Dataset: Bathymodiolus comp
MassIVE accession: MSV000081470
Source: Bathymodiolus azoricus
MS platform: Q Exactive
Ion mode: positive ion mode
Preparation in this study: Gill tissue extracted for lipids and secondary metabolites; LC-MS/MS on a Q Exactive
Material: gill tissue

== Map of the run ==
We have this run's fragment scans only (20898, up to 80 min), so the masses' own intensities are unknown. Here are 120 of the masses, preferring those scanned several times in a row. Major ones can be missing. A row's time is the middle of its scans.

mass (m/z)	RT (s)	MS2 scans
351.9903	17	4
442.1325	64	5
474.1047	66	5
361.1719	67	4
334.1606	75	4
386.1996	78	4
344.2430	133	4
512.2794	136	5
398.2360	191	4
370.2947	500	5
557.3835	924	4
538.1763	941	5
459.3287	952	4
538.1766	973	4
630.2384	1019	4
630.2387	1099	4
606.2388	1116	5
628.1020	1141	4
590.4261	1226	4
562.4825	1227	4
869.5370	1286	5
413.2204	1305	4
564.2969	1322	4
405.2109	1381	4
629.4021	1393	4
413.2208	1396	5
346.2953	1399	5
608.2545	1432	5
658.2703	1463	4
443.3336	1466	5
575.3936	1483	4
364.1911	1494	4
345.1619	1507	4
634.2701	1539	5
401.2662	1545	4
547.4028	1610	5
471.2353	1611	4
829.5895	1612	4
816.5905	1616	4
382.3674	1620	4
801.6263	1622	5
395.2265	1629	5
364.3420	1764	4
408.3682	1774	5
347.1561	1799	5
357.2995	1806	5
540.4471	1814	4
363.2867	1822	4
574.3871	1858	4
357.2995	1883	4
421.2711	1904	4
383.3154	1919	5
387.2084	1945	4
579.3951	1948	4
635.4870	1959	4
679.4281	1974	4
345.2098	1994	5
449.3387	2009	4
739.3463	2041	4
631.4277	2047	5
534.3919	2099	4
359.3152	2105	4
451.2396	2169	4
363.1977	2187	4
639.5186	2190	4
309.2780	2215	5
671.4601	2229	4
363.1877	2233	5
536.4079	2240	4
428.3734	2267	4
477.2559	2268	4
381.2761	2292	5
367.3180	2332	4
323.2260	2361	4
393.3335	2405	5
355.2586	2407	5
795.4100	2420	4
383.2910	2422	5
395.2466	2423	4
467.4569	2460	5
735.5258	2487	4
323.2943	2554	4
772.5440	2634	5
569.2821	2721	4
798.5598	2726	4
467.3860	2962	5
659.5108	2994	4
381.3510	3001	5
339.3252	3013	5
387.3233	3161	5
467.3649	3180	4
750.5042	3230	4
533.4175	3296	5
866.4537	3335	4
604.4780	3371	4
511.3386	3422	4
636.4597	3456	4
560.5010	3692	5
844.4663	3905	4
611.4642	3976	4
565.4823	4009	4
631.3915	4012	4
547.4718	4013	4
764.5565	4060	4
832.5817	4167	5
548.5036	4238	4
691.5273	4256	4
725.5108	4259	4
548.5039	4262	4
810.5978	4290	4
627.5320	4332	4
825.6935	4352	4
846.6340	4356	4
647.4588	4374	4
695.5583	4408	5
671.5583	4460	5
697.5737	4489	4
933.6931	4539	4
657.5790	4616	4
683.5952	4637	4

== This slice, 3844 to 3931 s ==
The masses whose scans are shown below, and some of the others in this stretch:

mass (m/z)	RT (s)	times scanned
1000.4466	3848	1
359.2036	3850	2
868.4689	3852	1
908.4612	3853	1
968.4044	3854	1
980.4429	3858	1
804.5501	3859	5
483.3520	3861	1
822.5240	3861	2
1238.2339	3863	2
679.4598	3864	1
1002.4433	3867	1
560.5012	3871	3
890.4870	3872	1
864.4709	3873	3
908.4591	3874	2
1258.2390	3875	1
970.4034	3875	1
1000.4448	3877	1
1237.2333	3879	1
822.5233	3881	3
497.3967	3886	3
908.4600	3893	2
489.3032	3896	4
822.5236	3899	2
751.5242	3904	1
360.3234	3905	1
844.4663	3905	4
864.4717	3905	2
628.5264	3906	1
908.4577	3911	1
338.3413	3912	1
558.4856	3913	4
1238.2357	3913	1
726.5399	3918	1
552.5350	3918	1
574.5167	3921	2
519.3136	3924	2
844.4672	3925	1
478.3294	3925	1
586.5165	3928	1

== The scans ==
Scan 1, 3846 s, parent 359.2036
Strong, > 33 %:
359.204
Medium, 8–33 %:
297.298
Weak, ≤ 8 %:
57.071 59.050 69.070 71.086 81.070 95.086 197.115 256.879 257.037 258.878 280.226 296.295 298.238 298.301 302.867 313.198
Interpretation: Ion formula probably C16H32NaO7+. This spectrum alone may not be enough to confirm it.

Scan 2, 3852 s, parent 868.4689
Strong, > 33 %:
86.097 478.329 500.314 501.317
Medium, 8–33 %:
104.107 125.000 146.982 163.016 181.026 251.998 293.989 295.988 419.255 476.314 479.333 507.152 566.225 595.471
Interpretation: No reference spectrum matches. No confident formula. Small ions: 104.107 C5H14NO+, 86.097 C5H12N+.

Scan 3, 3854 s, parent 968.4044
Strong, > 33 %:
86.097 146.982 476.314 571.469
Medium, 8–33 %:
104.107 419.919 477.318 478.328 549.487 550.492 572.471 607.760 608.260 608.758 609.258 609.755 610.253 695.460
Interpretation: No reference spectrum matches. No confident formula. Small ions: 104.107 C5H14NO+, 86.097 C5H12N+.

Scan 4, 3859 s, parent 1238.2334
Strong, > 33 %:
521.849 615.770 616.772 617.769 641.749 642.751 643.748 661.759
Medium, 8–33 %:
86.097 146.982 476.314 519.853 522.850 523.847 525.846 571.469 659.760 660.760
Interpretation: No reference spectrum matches. No confident formula. Small ions: 86.097 C5H12N+.

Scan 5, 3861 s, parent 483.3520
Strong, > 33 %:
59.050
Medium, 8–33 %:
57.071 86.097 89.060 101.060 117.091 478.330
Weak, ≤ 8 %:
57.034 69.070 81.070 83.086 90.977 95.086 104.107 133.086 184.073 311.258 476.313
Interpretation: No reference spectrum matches. No confident formula. Small ions: 117.091 C6H13O2+, 104.107 C5H14NO+, 101.060 C5H9O2+, 95.086 C7H11+, 89.060 C4H9O2+, 86.097 C5H12N+, 81.070 C6H9+, 69.070 C5H9+, 59.050 C3H7O+, 57.071 C4H9+, 57.034 C3H5O+.

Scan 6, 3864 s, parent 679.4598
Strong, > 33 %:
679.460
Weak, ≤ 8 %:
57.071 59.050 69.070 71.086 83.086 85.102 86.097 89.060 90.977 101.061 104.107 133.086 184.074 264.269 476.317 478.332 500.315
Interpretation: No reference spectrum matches. No confident formula. Small ions: 133.086 C6H13O3+, 104.107 C5H14NO+, 101.061 C5H9O2+, 89.060 C4H9O2+, 86.097 C5H12N+, 85.102 C6H13+, 83.086 C6H11+, 71.086 C5H11+, 69.070 C5H9+, 59.050 C3H7O+, 57.071 C4H9+.

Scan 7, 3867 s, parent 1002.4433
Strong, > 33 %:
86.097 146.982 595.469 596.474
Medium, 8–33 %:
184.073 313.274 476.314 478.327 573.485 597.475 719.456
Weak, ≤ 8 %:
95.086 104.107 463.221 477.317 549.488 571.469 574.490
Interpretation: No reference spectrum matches. No confident formula. Small ions: 104.107 C5H14NO+, 95.086 C7H11+, 86.097 C5H12N+.

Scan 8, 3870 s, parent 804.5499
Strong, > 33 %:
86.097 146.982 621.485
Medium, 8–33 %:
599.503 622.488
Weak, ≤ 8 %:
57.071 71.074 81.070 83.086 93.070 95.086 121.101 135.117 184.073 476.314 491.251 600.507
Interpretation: A weak lead: PC 36:4, C44H80NO8P, [M+Na]+.
Assigned peaks: 81.070 C6H9+; 86.097 C5H12N+; 95.086 C7H11+; 121.101 C9H13+; 146.982 C2H5NaO4P+

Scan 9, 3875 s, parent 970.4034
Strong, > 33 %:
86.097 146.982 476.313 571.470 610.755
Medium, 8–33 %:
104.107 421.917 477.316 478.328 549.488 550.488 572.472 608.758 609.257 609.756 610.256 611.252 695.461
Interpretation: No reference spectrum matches. No confident formula. Small ions: 104.107 C5H14NO+, 86.097 C5H12N+.

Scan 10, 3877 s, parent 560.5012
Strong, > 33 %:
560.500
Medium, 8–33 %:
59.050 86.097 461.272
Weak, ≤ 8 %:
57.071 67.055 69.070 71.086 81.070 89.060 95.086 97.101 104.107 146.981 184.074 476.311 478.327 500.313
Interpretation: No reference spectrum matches. No confident formula. Small ions: 104.107 C5H14NO+, 97.101 C7H13+, 95.086 C7H11+, 89.060 C4H9O2+, 86.097 C5H12N+, 81.070 C6H9+, 71.086 C5H11+, 69.070 C5H9+, 67.055 C5H7+, 59.050 C3H7O+, 57.071 C4H9+.

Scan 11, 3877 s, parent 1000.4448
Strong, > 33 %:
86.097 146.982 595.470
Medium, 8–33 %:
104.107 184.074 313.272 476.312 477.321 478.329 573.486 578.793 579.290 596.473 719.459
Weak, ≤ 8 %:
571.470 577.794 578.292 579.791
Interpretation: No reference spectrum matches. No confident formula. Small ions: 104.107 C5H14NO+, 86.097 C5H12N+.

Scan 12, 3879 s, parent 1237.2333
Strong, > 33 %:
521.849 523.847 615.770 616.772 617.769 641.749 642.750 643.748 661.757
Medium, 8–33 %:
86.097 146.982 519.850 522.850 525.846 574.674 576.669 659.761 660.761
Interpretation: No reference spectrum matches. No confident formula. Small ions: 86.097 C5H12N+.

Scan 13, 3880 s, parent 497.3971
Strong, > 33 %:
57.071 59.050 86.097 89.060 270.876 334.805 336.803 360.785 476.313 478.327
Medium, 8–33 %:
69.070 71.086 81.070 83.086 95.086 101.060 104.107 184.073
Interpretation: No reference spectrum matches. No confident formula. Small ions: 104.107 C5H14NO+, 101.060 C5H9O2+, 95.086 C7H11+, 89.060 C4H9O2+, 86.097 C5H12N+, 83.086 C6H11+, 81.070 C6H9+, 71.086 C5H11+, 69.070 C5H9+, 59.050 C3H7O+, 57.071 C4H9+.

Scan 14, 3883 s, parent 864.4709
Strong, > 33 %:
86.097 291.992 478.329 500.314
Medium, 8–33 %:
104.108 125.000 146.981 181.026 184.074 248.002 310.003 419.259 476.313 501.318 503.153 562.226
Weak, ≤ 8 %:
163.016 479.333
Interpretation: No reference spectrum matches. No confident formula. Small ions: 104.108 C5H14NO+, 86.097 C5H12N+.

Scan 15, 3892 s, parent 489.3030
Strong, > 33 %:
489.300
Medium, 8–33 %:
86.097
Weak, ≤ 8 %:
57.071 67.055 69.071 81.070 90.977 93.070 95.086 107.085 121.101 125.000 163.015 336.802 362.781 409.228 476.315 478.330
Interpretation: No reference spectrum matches. No confident formula. Small ions: 121.101 C9H13+, 107.085 C8H11+, 95.086 C7H11+, 93.070 C7H9+, 86.097 C5H12N+, 81.070 C6H9+, 69.071 C5H9+, 67.055 C5H7+.

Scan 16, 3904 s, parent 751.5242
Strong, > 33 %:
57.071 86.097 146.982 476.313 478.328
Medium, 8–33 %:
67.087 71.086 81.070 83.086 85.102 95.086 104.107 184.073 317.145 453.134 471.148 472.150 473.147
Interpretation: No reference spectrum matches. No confident formula. Small ions: 104.107 C5H14NO+, 95.086 C7H11+, 86.097 C5H12N+, 85.102 C6H13+, 83.086 C6H11+, 81.070 C6H9+, 71.086 C5H11+, 57.071 C4H9+.

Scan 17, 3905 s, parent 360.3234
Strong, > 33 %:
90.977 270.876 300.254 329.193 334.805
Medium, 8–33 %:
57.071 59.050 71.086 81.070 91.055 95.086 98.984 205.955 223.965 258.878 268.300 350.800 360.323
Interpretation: The ion is C22H43NNaO+. This ion alone may not settle the call.

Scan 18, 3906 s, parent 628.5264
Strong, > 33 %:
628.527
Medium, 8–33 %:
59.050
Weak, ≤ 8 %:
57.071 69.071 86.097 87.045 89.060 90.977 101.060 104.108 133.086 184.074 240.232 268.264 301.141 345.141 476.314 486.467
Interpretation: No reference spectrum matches. No confident formula. Small ions: 133.086 C6H13O3+, 104.108 C5H14NO+, 101.060 C5H9O2+, 89.060 C4H9O2+, 87.045 C4H7O2+, 86.097 C5H12N+, 69.071 C5H9+, 59.050 C3H7O+, 57.071 C4H9+.

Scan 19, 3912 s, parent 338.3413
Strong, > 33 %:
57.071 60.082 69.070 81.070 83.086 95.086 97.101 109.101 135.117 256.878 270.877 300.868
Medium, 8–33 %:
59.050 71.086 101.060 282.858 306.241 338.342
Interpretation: The ion is C22H44NO+.
Assigned peaks: 57.071 C4H9+; 59.050 C3H7O+; 60.082 C3H10N+; 69.070 C5H9+; 71.086 C5H11+; 81.070 C6H9+; 83.086 C6H11+; 95.086 C7H11+; 97.101 C7H13+; 109.101 C8H13+; 135.117 C10H15+; 338.342 precursor

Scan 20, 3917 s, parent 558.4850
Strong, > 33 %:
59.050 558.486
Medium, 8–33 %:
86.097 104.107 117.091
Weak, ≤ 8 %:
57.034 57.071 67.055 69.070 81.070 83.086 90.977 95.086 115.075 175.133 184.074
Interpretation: Probably Cer 34:2;O2, C34H65NO3, as [M+Na]+. This ion alone may not settle the call.
Assigned peaks: 57.034 C3H5O+; 57.071 C4H9+; 59.050 C3H7O+; 69.070 C5H9+; 83.086 C6H11+; 86.097 C5H12N+; 95.086 C7H11+; 104.107 C5H14NO+; 117.091 C6H13O2+; 175.133 C9H19O3+; 558.486 precursor

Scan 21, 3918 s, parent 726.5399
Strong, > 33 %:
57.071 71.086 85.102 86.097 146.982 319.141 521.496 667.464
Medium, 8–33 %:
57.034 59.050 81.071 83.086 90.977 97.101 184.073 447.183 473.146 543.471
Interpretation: C39H78NNaO7P+; most likely C39H78NO7P as [M+Na]+. No structure assigned. Likely class: Glycerophospholipids.
Assigned peaks: 57.034 C3H5O+; 57.071 C4H9+; 59.050 C3H7O+; 71.086 C5H11+; 81.071 C6H9+; 83.086 C6H11+; 85.102 C6H13+; 86.097 C5H12N+; 97.101 C7H13+; 146.982 C2H5NaO4P+; 521.496 C34H65O3+

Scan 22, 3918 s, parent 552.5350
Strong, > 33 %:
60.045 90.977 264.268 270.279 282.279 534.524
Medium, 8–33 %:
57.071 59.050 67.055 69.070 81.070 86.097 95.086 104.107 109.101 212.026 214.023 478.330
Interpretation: ceramide; Cer 18:1;O2/17:0; C35H69NO3; [M+H]+. Double-bond positions are not determined.
Assigned peaks: 57.071 C4H9+; 59.050 C3H7O+; 60.045 C2H6NO+; 67.055 C5H7+; 69.070 C5H9+; 81.070 C6H9+; 95.086 C7H11+; 109.101 C8H13+; 264.268 C18H34N+; 270.279 C17H36NO+; 282.279 C18H36NO+; 534.524 C35H68NO2+ (H2O lost)

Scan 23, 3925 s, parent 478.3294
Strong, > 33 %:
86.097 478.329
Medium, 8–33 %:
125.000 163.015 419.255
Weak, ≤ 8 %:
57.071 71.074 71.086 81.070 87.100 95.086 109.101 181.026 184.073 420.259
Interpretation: A weak lead: LPC 16:0, C24H50NO7P, [M+H-H2O]+.
Assigned peaks: 86.097 C5H12N+; 95.086 C7H11+; 125.000 C2H6O4P+; 163.015 C5H8O4P+; 181.026 C5H10O5P+; 184.073 C5H15NO4P+; 419.255 C21H40O6P+ (C3H9N lost); 478.329 precursor

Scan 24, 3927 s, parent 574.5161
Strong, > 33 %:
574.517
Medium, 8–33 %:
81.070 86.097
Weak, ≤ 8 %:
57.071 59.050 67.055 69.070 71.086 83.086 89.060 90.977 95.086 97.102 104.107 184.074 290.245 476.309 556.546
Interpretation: Appears at about the same time as scan 22, and the two masses fit one molecule, C35H69NO3, as [M+H]+ there and [M+Na]+ here. Going by this scan only: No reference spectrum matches. No confident formula. Small ions: 104.107 C5H14NO+, 97.102 C7H13+, 95.086 C7H11+, 89.060 C4H9O2+, 86.097 C5H12N+, 83.086 C6H11+, 81.070 C6H9+, 71.086 C5H11+, 69.070 C5H9+, 67.055 C5H7+, 59.050 C3H7O+, 57.071 C4H9+.

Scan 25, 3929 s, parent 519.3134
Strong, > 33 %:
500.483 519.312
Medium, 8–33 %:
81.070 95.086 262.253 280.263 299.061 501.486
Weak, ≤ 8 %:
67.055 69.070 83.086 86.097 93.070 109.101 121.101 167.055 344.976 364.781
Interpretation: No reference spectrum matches. No confident formula. Small ions: 121.101 C9H13+, 109.101 C8H13+, 95.086 C7H11+, 93.070 C7H9+, 86.097 C5H12N+, 83.086 C6H11+, 81.070 C6H9+, 69.070 C5H9+, 67.055 C5H7+.

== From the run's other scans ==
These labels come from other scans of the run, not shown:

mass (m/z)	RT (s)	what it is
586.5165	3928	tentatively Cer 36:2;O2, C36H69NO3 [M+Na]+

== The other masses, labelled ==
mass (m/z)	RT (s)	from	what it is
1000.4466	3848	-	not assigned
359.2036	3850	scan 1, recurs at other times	tentatively C16H32NaO7+ (perhaps background, or a peak's tail)
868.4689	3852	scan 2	not assigned
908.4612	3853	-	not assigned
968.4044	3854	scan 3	not assigned
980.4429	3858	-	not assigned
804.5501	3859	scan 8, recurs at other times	tentatively PC 36:4, C44H80NO8P [M+Na]+ (perhaps background, or a peak's tail)
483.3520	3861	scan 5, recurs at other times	not assigned (perhaps background, or a peak's tail)
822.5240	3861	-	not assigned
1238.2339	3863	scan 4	not assigned
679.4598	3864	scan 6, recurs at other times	not assigned (perhaps background, or a peak's tail)
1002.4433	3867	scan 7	not assigned
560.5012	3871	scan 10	not assigned
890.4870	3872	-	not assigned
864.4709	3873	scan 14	not assigned
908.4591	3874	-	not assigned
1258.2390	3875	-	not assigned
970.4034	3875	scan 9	not assigned
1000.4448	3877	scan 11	not assigned
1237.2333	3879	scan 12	not assigned
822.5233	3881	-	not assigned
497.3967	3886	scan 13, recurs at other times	not assigned (perhaps background, or a peak's tail)
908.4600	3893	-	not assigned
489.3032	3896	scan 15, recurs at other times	not assigned (perhaps background, or a peak's tail)
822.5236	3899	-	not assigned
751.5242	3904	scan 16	not assigned
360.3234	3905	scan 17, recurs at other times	probably C22H43NNaO+ (perhaps background, or a peak's tail)
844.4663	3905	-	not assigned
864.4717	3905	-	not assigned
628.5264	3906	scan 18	not assigned
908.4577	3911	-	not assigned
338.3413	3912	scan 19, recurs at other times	C22H44NO+ (perhaps background, or a peak's tail)
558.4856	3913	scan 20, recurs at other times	likely Cer 34:2;O2, C34H65NO3 [M+Na]+ (perhaps background, or a peak's tail)
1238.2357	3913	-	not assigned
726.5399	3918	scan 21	probably C39H78NO7P [M+Na]+
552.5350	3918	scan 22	Cer 18:1;O2/17:0, C35H69NO3 [M+H]+
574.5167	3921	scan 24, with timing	probably [M+Na]+ of the molecule that gives 552.5350 (Cer 18:1;O2/17:0)
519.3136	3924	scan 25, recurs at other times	not assigned (perhaps background, or a peak's tail)
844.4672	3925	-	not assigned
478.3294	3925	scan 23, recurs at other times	tentatively LPC 16:0, C24H50NO7P [M+H-H2O]+ (perhaps background, or a peak's tail)

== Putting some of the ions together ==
- At 3918 s, 2 masses probably come from one molecule, Cer 18:1;O2/17:0 (C35H69NO3): 552.5350 [M+H]+ and 574.5167 [M+Na]+.